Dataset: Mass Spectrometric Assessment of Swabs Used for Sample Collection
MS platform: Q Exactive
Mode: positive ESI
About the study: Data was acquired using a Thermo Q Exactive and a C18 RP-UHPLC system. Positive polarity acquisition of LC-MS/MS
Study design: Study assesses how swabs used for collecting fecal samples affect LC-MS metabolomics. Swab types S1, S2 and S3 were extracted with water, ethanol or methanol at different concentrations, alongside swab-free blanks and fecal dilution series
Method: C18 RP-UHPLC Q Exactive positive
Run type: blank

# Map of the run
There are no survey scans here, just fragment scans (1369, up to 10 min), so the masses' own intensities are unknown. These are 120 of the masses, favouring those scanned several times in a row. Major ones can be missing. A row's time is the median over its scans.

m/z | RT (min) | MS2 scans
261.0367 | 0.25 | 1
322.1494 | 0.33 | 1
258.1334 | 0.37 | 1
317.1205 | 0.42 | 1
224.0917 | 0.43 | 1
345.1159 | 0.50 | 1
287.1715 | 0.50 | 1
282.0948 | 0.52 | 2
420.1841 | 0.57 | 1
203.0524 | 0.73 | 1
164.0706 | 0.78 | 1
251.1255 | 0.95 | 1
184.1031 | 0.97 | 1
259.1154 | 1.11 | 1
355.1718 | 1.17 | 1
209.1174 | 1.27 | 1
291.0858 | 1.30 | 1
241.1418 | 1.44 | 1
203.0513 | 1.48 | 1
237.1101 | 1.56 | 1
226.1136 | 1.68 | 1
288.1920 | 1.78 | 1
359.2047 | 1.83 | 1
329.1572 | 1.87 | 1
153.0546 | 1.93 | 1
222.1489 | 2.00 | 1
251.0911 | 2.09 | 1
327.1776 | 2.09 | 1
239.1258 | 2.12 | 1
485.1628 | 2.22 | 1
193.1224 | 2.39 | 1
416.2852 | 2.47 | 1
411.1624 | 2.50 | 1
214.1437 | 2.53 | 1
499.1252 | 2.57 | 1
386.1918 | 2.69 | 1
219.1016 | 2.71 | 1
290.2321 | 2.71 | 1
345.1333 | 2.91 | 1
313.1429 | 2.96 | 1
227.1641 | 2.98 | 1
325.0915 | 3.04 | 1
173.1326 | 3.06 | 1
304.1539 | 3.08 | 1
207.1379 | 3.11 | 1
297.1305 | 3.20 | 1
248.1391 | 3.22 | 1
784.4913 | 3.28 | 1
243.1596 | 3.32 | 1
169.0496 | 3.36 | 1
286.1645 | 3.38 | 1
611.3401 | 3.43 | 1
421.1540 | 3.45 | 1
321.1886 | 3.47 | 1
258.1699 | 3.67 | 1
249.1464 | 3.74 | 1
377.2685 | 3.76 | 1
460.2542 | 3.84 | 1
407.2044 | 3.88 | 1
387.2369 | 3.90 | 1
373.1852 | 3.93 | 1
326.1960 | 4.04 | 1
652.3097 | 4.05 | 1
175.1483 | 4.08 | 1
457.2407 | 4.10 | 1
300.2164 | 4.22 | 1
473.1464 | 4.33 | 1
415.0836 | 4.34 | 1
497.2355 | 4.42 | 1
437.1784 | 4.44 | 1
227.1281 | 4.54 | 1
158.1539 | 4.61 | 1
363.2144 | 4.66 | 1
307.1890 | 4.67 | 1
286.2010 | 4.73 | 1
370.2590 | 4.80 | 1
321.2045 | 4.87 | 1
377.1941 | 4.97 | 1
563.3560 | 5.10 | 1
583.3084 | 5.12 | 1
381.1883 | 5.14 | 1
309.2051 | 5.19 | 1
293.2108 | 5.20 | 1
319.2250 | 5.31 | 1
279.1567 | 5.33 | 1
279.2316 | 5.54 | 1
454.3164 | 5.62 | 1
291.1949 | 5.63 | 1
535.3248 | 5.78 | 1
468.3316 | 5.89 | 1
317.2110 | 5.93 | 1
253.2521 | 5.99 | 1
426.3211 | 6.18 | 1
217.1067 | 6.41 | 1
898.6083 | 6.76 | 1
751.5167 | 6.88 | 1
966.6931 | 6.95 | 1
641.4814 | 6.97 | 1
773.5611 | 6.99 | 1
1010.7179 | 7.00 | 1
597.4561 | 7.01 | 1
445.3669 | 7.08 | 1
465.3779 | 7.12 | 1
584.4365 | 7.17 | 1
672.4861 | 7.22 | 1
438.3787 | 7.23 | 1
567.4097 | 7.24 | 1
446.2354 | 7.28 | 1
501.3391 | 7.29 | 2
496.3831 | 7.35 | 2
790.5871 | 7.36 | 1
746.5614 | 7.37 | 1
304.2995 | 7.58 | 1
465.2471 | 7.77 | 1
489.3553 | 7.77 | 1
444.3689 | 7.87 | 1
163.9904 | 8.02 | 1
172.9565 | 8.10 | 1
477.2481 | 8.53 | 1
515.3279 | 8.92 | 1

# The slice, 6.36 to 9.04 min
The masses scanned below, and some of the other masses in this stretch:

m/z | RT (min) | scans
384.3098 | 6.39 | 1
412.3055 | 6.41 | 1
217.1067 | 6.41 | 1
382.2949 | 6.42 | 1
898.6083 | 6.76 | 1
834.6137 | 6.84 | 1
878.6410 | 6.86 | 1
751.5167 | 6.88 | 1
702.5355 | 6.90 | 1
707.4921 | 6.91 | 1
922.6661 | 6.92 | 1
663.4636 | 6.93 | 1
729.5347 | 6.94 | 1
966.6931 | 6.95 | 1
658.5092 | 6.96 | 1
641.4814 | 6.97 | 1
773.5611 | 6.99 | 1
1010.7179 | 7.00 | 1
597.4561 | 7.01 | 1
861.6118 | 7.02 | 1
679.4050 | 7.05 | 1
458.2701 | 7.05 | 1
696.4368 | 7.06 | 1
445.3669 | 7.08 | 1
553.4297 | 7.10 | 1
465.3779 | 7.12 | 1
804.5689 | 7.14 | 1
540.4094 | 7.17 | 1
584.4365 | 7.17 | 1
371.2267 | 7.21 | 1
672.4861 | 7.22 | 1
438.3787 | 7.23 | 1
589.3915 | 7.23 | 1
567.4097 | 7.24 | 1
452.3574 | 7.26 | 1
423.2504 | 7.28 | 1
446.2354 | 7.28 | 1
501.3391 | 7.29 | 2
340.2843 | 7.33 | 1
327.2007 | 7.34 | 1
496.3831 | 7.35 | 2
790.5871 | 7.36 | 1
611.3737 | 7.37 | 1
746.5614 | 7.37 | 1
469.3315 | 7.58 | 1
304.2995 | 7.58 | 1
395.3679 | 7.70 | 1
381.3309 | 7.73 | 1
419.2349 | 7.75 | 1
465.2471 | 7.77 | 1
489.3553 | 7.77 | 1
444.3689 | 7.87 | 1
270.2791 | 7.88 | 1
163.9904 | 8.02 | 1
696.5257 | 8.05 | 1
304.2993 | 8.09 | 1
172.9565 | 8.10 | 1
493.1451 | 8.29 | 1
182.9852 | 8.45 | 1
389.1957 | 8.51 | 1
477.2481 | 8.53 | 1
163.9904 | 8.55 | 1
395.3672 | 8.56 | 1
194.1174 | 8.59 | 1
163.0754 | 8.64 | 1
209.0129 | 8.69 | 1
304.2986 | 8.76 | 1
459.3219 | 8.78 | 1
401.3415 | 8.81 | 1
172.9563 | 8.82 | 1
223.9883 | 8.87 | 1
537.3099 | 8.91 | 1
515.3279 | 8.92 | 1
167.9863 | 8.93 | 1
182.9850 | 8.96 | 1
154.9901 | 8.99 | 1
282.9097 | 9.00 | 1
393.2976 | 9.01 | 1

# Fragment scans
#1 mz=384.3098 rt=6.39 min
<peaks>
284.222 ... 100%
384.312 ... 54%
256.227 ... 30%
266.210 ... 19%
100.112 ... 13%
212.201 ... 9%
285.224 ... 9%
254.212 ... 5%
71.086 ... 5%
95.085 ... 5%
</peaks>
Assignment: Ion formula C22H42NO4+; adduct and structure open. Confidence 0.95.
Peak formulas, by exact mass: 71.086 C5H11+ | 95.085 C7H11+ | 100.112 C6H14N+ | 212.201 C13H26NO+ | 254.212 C15H28NO2+ | 256.227 C15H30NO2+ | 284.222 C16H30NO3+ | 384.312 C22H42NO4+ (precursor)

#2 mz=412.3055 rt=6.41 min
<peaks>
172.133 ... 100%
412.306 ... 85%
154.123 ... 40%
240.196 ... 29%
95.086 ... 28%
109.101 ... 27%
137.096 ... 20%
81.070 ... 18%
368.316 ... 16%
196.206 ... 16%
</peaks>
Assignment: Best formula C23H41NO5 as [M+H]+; not identified further.
Peak formulas, by exact mass: 81.070 C6H9+ | 95.086 C7H11+ | 109.101 C8H13+ | 137.096 C9H13O+ | 154.123 C9H16NO+ | 172.133 C9H18NO2+ | 196.206 C13H26N+ | 240.196 C14H26NO2+ | 368.316 C22H42NO3+ (CO2 lost) | 412.306 C23H42NO5+ (precursor)

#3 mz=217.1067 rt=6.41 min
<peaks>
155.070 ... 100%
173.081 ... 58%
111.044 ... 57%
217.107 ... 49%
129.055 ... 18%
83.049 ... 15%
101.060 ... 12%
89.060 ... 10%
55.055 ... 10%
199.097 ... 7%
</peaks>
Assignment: Ion formula C10H17O5+; adduct and structure open. Confidence 0.99.
Peak formulas, by exact mass: 55.055 C4H7+ | 83.049 C5H7O+ | 89.060 C4H9O2+ | 101.060 C5H9O2+ | 111.044 C6H7O2+ | 129.055 C6H9O3+ (C4H8O2 lost) | 155.070 C8H11O3+ (C2H6O2 lost) | 173.081 C8H13O4+ (C2H4O lost) | 199.097 C10H15O4+ (H2O lost) | 217.107 C10H17O5+ (precursor)

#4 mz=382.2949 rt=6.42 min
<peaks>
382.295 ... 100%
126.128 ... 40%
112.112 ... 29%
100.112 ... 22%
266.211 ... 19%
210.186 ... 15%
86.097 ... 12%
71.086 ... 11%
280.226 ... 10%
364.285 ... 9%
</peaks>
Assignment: Ion formula C22H40NO4+; adduct and structure open. Confidence 0.98.
Peak formulas, by exact mass: 71.086 C5H11+ | 86.097 C5H12N+ | 100.112 C6H14N+ | 112.112 C7H14N+ | 126.128 C8H16N+ | 210.186 C13H24NO+ | 266.211 C16H28NO2+ | 280.226 C17H30NO2+ | 364.285 C22H38NO3+ (H2O lost) | 382.295 C22H40NO4+ (precursor)

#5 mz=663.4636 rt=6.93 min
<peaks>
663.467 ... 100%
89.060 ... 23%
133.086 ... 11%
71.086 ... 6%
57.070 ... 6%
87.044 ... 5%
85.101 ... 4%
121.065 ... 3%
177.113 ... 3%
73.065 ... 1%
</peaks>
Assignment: Ion C33H68NaO11+, likely [M+Na]+ of C33H68O11; structure open. Confidence 0.90. Likely class: Organooxygen compounds. This ion alone may not settle the call.
Peak formulas, by exact mass: 57.070 C4H9+ | 71.086 C5H11+ | 73.065 C4H9O+ | 85.101 C6H13+ | 87.044 C4H7O2+ | 89.060 C4H9O2+ | 121.065 C8H9O+ | 133.086 C6H13O3+ | 177.113 C8H17O4+ | 663.467 C33H68NaO11+ (precursor)

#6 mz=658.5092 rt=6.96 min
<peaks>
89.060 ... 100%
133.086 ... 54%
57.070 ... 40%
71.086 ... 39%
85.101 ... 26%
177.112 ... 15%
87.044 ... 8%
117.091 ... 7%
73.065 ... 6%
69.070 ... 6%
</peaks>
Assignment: Appears at about the same time as scan 5, and the two masses fit one molecule, C33H68O11, as [M+Na]+ there and [M+NH4]+ here. Tentatively C13-Alcohol-10-ethoxylate, CCCCCCCCCCCCCOCCOCCOCCOCCOCCOCCOCCOCCOCCOCCO or a related isomer (C33H68O11, [M+NH4]+). Confidence 0.53. Likely class: Organooxygen compounds.
Peak formulas, by exact mass: 57.070 C4H9+ | 69.070 C5H9+ | 71.086 C5H11+ | 73.065 C4H9O+ | 85.101 C6H13+ | 87.044 C4H7O2+ | 89.060 C4H9O2+ | 117.091 C6H13O2+ | 133.086 C6H13O3+ | 177.112 C8H17O4+
Possible structures for C33H68O11 [M+NH4]+ (probability): 0.38 C13-Alcohol-10-ethoxylate, CCCCCCCCCCCCCOCCOCCOCCOCCOCCOCCOCCOCCOCCOCCO | 0.04 CC(C)CCCCCCCCCCOCCOCCOCCOCCOCCOCCOCCOCCOCCOCCO | 0.58 not listed

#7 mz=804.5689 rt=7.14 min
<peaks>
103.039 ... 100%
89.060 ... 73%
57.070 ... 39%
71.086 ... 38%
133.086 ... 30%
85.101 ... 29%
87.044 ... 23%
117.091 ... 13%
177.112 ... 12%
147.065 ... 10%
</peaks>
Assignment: Ion C39H82NO15+, likely [M+NH4]+ of C39H78O15; structure open. Confidence 0.98. Likely class: Carboxylic acids and derivatives.
Peak formulas, by exact mass: 57.070 C4H9+ | 71.086 C5H11+ | 85.101 C6H13+ | 87.044 C4H7O2+ | 89.060 C4H9O2+ | 103.039 C4H7O3+ | 117.091 C6H13O2+ | 133.086 C6H13O3+ | 147.065 C6H11O4+ | 177.112 C8H17O4+
Possible structures for C39H78O15 [M+NH4]+ (probability): 0.44 CCCCCCCCCCCCCOCCOCCOCCOCCOCCOCCOCCOCCOCCOCCOCCOCCOCC(=O)O | 0.03 CCCCCCCCCCCCCOC(=O)COCCOCCOCCOCCOCCOCCOCCOCCOCCOCCOCCOCCO (in silico) | 0.03 CCCCCCCCCCCCOCCOCCOCCOCCOCCOCCOCCOCCOCCOCCOCCOCCOCC(=O)OC | 0.50 not listed

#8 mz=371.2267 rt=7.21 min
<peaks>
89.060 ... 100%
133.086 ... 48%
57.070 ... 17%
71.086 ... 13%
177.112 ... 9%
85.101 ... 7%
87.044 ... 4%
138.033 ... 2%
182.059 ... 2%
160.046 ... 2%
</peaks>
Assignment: Ion formula C16H35O9+; adduct and structure open. Confidence 0.99. Likely class: Organooxygen compounds. May be an in-source fragment.
Peak formulas, by exact mass: 57.070 C4H9+ | 71.086 C5H11+ | 85.101 C6H13+ | 87.044 C4H7O2+ | 89.060 C4H9O2+ | 133.086 C6H13O3+ | 177.112 C8H17O4+

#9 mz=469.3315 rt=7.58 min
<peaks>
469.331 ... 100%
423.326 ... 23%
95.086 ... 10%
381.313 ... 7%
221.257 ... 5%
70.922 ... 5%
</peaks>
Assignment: Ion formula C30H45O4+; adduct and structure open. Confidence 0.97.
Peak formulas, by exact mass: 95.086 C7H11+ | 423.326 C29H43O2+ (CH2O2 lost) | 469.331 C30H45O4+ (precursor)

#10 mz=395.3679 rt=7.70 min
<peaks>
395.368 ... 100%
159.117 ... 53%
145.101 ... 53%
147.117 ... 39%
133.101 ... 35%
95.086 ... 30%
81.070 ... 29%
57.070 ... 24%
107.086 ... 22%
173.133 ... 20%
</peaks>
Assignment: Ion C29H47+, likely [M+H-2H2O]+ of C29H50O2; structure open. Confidence 0.85.
Peak formulas, by exact mass: 57.070 C4H9+ | 81.070 C6H9+ | 95.086 C7H11+ | 107.086 C8H11+ | 133.101 C10H13+ | 145.101 C11H13+ | 147.117 C11H15+ | 159.117 C12H15+ | 173.133 C13H17+ | 395.368 C29H47+ (precursor)

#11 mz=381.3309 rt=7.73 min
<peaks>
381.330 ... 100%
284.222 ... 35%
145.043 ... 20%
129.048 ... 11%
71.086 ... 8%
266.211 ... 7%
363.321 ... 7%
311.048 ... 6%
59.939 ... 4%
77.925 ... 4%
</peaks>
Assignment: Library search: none. No formula scored well. Neutral losses: H2O to 363.321. Low-mass fragments fit 71.086 C5H11+.

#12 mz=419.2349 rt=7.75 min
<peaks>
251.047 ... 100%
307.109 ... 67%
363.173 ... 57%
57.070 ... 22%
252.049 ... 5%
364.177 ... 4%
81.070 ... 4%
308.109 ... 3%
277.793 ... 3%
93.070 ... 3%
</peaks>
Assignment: Tentatively CC(C)(C)c1ccc(OP(=O)(O)Oc2ccccc2C(C)(C)C)c(C(C)(C)C)c1 or a related isomer (C24H35O4P, [M+H]+). Confidence 0.51. Likely class: Organic phosphoric acids and derivatives.
Peak formulas, by exact mass: 57.070 C4H9+ | 251.047 C12H12O4P+ | 307.109 C16H20O4P+ | 363.173 C20H28O4P+ (C4H8 lost)
Possible structures for C24H35O4P [M+H]+ (probability): 0.22 CC(C)(C)c1ccc(OP(=O)(O)Oc2ccccc2C(C)(C)C)c(C(C)(C)C)c1 | 0.05 CC(C)(C)c1ccc(OP(=O)(O)Oc2ccc(C(C)(C)C)cc2C(C)(C)C)cc1 (in silico) | 0.73 not listed

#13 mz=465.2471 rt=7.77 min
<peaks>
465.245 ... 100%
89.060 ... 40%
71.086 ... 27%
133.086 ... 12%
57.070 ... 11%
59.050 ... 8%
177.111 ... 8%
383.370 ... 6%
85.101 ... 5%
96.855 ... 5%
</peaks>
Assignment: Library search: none. No formula scored well. Low-mass fragments fit 133.086 C6H13O3+, 89.060 C4H9O2+, 85.101 C6H13+, 71.086 C5H11+, 59.050 C3H7O+, 57.070 C4H9+. Commonly read as 133.086 (polyethylene glycol unit), 89.060 (polyethylene glycol unit), though other structures fit.

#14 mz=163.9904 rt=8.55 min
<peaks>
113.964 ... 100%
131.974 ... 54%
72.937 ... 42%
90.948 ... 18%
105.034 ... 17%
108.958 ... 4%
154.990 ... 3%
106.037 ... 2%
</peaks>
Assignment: Likely inorganic or metal-containing ion. Confidence 0.80.

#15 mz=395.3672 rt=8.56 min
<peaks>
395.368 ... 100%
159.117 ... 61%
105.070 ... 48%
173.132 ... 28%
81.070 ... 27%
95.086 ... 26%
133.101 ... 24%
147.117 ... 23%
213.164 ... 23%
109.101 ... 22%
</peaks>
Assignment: Ion formula C29H47+; adduct and structure open. Confidence 0.97. Likely class: Steroids and steroid derivatives.
Peak formulas, by exact mass: 81.070 C6H9+ | 95.086 C7H11+ | 105.070 C8H9+ | 109.101 C8H13+ | 133.101 C10H13+ | 147.117 C11H15+ | 159.117 C12H15+ | 173.132 C13H17+ | 213.164 C16H21+ | 395.368 C29H47+ (precursor)

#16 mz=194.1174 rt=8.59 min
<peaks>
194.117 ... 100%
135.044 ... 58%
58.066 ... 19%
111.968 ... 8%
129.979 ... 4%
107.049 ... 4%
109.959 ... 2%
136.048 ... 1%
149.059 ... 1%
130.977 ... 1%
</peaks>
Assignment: Tentatively (4-carboxyphenyl)methyl-trimethylazanium, C[N+](C)(C)Cc1ccc(C(=O)O)cc1 or a related isomer (C11H16NO2, [M]+). Confidence 0.52.
Peak formulas, by exact mass: 58.066 C3H8N+ | 107.049 C7H7O+ (C4H9NO lost) | 135.044 C8H7O2+ (C3H9N lost) | 194.117 C11H16NO2+ (precursor)
Possible structures for C11H16NO2 [M]+ (probability): 0.48 (4-carboxyphenyl)methyl-trimethylazanium, C[N+](C)(C)Cc1ccc(C(=O)O)cc1 | 0.06 (3-carboxyphenyl)methyl-trimethylazanium, C[N+](C)(C)Cc1cccc(C(=O)O)c1 | 0.46 not listed

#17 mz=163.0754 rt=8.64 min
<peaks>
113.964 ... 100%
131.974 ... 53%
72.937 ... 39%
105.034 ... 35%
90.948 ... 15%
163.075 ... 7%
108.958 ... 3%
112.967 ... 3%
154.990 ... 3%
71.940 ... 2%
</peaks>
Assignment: Ion formula C10H11O2+; adduct and structure open. Some main peaks are unassigned, so the spectrum may be mixed.

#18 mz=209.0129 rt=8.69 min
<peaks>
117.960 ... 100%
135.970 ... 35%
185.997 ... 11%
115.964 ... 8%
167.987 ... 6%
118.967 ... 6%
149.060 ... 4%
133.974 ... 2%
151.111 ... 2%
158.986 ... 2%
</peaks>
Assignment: Likely inorganic or metal-containing ion. Confidence 0.80.

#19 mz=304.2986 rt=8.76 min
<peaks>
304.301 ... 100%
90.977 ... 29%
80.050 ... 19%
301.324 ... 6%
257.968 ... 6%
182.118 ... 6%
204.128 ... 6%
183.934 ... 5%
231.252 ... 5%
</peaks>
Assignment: Ion formula C21H38N+; adduct and structure open. A better scan would help confirm this.

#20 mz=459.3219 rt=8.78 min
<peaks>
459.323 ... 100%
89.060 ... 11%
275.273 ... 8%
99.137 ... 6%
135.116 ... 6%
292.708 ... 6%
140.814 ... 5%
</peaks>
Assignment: Tentative composition C27H43N2O4+. Confidence 0.52.
Peak formulas, by exact mass: 135.116 C10H15+ | 275.273 C20H35+ | 459.323 C27H43N2O4+ (precursor)
Possible structures for C27H42N2O4 [M+H]+ (probability): 0.24 O=C(NCCCCCOCCOCCOCc1ccccc1)NC12CC3CC(CC(C3)C1)C2 | 0.76 not listed

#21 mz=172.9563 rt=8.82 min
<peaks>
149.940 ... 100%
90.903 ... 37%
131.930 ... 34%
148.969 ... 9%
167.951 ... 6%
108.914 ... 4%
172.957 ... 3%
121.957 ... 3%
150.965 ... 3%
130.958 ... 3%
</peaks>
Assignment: Likely inorganic or metal-containing ion. Confidence 0.80.

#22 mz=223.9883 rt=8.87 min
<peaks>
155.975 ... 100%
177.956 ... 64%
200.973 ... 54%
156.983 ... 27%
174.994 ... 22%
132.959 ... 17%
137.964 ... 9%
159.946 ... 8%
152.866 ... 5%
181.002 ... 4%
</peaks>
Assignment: Likely inorganic or metal-containing ion. Confidence 0.80.

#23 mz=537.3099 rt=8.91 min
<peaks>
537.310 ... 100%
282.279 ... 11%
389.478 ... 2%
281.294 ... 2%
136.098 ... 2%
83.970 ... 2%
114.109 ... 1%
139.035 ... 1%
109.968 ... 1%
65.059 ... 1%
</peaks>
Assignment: Tentative composition C31H47NaO4P+. This ion alone may not settle the call.

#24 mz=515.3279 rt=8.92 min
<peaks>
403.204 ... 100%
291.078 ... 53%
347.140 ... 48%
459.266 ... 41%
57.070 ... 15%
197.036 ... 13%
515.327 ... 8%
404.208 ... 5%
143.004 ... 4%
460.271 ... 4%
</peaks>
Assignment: Ion C31H48O4P+, likely [M+H]+ of C31H47O4P; structure open. Confidence 0.82.
Peak formulas, by exact mass: 57.070 C4H9+ | 197.036 C9H10O3P+ | 291.078 C15H16O4P+ | 347.140 C19H24O4P+ | 403.204 C23H32O4P+ | 459.266 C27H40O4P+ (C4H8 lost) | 515.327 C31H48O4P+ (precursor)

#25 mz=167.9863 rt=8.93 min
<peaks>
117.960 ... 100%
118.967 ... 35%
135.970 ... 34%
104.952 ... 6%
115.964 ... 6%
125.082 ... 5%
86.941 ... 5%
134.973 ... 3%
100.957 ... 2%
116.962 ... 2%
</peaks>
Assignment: Likely inorganic or metal-containing ion. Confidence 0.80.

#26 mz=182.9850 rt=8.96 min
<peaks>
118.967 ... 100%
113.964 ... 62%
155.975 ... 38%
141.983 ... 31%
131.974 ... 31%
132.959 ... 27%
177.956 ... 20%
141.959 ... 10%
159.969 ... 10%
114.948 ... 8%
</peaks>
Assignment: Likely inorganic or metal-containing ion. Confidence 0.80.

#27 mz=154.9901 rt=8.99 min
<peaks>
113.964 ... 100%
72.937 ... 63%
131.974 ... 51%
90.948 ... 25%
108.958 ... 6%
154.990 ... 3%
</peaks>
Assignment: Likely inorganic or metal-containing ion. Confidence 0.80.

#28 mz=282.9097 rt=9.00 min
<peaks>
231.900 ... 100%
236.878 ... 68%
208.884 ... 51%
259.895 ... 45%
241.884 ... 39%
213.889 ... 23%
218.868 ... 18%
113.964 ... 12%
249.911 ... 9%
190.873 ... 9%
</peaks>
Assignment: Likely inorganic or metal-containing ion. Confidence 0.80.

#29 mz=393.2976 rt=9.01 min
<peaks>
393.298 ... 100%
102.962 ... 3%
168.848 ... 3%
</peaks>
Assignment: Ion formula C22H42NaO4+; adduct and structure open. A better scan would help confirm this.

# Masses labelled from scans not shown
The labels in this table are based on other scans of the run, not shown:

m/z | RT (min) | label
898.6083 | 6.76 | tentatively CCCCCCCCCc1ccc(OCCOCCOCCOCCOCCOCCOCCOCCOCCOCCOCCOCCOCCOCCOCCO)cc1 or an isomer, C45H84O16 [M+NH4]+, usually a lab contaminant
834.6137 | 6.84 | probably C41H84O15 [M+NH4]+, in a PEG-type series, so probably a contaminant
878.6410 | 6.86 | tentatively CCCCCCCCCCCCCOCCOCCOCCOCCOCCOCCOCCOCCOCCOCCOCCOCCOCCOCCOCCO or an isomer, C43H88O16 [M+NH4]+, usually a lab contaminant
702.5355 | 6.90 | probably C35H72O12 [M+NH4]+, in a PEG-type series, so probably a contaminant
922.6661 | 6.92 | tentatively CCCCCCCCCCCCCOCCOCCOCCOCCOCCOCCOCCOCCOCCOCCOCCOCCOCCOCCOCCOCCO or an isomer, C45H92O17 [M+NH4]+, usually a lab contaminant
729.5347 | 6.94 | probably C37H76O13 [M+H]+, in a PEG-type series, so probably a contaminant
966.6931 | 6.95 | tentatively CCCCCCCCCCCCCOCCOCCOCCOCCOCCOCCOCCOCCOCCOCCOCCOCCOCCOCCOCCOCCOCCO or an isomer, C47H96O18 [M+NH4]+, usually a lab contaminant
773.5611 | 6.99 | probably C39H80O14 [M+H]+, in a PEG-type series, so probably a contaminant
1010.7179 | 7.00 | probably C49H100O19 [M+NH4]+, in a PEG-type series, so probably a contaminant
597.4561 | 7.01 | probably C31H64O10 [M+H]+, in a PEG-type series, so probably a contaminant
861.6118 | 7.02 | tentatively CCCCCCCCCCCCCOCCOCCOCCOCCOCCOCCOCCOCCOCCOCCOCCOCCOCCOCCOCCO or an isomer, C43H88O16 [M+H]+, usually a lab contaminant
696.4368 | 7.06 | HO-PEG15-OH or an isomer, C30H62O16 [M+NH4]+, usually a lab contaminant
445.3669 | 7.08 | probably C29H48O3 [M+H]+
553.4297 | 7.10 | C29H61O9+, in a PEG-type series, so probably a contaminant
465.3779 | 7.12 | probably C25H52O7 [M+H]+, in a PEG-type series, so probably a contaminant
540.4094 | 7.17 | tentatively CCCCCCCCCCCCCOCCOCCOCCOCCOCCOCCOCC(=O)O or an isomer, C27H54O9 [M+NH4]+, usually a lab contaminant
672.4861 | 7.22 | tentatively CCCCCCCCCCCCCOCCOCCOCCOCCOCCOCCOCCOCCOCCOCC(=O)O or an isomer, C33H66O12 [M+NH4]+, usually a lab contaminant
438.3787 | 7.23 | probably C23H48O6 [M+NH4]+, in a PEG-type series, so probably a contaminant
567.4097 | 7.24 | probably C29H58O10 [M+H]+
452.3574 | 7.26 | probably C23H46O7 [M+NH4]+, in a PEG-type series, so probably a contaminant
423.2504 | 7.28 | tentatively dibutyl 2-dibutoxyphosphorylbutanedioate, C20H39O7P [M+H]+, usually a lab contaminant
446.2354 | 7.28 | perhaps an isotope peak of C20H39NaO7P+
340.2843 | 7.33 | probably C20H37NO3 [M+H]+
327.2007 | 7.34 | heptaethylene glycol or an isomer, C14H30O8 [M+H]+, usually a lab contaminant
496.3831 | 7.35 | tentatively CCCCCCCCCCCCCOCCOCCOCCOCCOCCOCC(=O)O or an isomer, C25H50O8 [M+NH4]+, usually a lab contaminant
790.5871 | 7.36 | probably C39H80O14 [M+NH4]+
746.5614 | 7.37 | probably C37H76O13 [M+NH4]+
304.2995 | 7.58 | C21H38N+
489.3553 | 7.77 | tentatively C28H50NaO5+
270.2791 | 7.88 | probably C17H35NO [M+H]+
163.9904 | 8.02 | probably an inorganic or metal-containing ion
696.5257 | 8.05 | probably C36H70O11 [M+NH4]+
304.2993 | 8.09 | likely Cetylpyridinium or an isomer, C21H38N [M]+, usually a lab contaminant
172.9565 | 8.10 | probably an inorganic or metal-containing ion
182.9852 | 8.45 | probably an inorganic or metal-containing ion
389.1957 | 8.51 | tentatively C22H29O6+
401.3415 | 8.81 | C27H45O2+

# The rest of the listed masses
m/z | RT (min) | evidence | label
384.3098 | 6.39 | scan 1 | C22H42NO4+
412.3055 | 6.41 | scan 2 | probably C23H41NO5 [M+H]+
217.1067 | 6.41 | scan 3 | C10H17O5+
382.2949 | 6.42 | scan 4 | C22H40NO4+
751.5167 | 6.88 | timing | probably [M+Na]+ of the molecule that gives 729.5347 (C37H76O13), in a PEG-type series, so probably a contaminant
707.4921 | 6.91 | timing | probably [M+Na]+ of the molecule that gives 702.5355 (C35H72O12), in a PEG-type series, so probably a contaminant
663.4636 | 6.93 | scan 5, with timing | probably [M+Na]+ of the molecule that gives 658.5092 (tentatively C13-Alcohol-10-ethoxylate or an isomer), usually a lab contaminant
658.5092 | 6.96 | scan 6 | tentatively C13-Alcohol-10-ethoxylate or an isomer, C33H68O11 [M+NH4]+, usually a lab contaminant
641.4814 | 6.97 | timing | probably [M+H]+ of the molecule that gives 658.5092 (tentatively C13-Alcohol-10-ethoxylate or an isomer), usually a lab contaminant
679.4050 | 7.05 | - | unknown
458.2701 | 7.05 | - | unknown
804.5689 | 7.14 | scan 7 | probably C39H78O15 [M+NH4]+, in a PEG-type series, so probably a contaminant
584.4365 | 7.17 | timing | probably [M+NH4]+ of the molecule that gives 567.4097 (C29H58O10)
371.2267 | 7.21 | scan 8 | C16H35O9+
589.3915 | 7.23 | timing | probably [M+Na]+ of the molecule that gives 567.4097 (C29H58O10)
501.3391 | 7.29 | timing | probably [M+Na]+ of the molecule that gives 496.3831 (tentatively CCCCCCCCCCCCCOCCOCCOCCOCCOCCOCC(=O)O or an isomer), usually a lab contaminant
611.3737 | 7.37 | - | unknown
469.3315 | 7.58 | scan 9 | C30H45O4+
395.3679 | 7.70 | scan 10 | probably C29H50O2 [M+H-2H2O]+
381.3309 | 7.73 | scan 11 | unknown
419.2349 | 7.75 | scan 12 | tentatively CC(C)(C)c1ccc(OP(=O)(O)Oc2ccccc2C(C)(C)C)c(C(C)(C)C)c1 or an isomer, C24H35O4P [M+H]+, usually a lab contaminant
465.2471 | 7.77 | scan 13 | unknown
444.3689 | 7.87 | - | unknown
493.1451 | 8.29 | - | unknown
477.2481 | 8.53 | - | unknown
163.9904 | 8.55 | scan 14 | probably an inorganic or metal-containing ion
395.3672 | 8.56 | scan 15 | C29H47+
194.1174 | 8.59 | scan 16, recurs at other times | tentatively (4-carboxyphenyl)methyl-trimethylazanium or an isomer, C11H16NO2 [M]+, usually a lab contaminant (perhaps background, or a peak's tail)
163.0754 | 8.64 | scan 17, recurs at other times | probably C10H11O2+ (the spectrum may be mixed) (perhaps background, or a peak's tail)
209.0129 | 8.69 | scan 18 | probably an inorganic or metal-containing ion
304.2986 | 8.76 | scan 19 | probably C21H38N+
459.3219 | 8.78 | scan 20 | tentatively C27H43N2O4+
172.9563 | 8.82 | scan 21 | probably an inorganic or metal-containing ion
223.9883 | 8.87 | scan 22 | probably an inorganic or metal-containing ion
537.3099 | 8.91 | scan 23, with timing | probably [M+Na]+ of the molecule that gives 515.3279 (C31H47O4P)
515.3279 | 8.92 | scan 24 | probably C31H47O4P [M+H]+
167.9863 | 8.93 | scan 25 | probably an inorganic or metal-containing ion
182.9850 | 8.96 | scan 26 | probably an inorganic or metal-containing ion
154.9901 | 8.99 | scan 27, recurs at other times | probably an inorganic or metal-containing ion (perhaps background, or a peak's tail)
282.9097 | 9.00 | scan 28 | probably an inorganic or metal-containing ion
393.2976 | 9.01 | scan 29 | probably C22H42NaO4+

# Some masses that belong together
- At 6.90 min, 2 masses probably come from one molecule, C35H72O12, in a PEG-type series, so probably a contaminant: 702.5355 [M+NH4]+ and 707.4921 [M+Na]+.
- At 6.94 min, 2 masses probably come from one molecule, C37H76O13, in a PEG-type series, so probably a contaminant: 729.5347 [M+H]+ and 751.5167 [M+Na]+.
- At 6.96 min, 3 masses probably come from one molecule, tentatively C13-Alcohol-10-ethoxylate or an isomer (C33H68O11), usually a lab contaminant: 658.5092 [M+NH4]+, 641.4814 [M+H]+ and 663.4636 [M+Na]+.
- At 7.24 min, 3 masses probably come from one molecule, C29H58O10: 567.4097 [M+H]+, 589.3915 [M+Na]+ and 584.4365 [M+NH4]+.
- At 7.35 min, 2 masses probably come from one molecule, tentatively CCCCCCCCCCCCCOCCOCCOCCOCCOCCOCC(=O)O or an isomer (C25H50O8), usually a lab contaminant: 496.3831 [M+NH4]+ and 501.3391 [M+Na]+.
- At 8.92 min, 2 masses probably come from one molecule, C31H47O4P: 515.3279 [M+H]+ and 537.3099 [M+Na]+.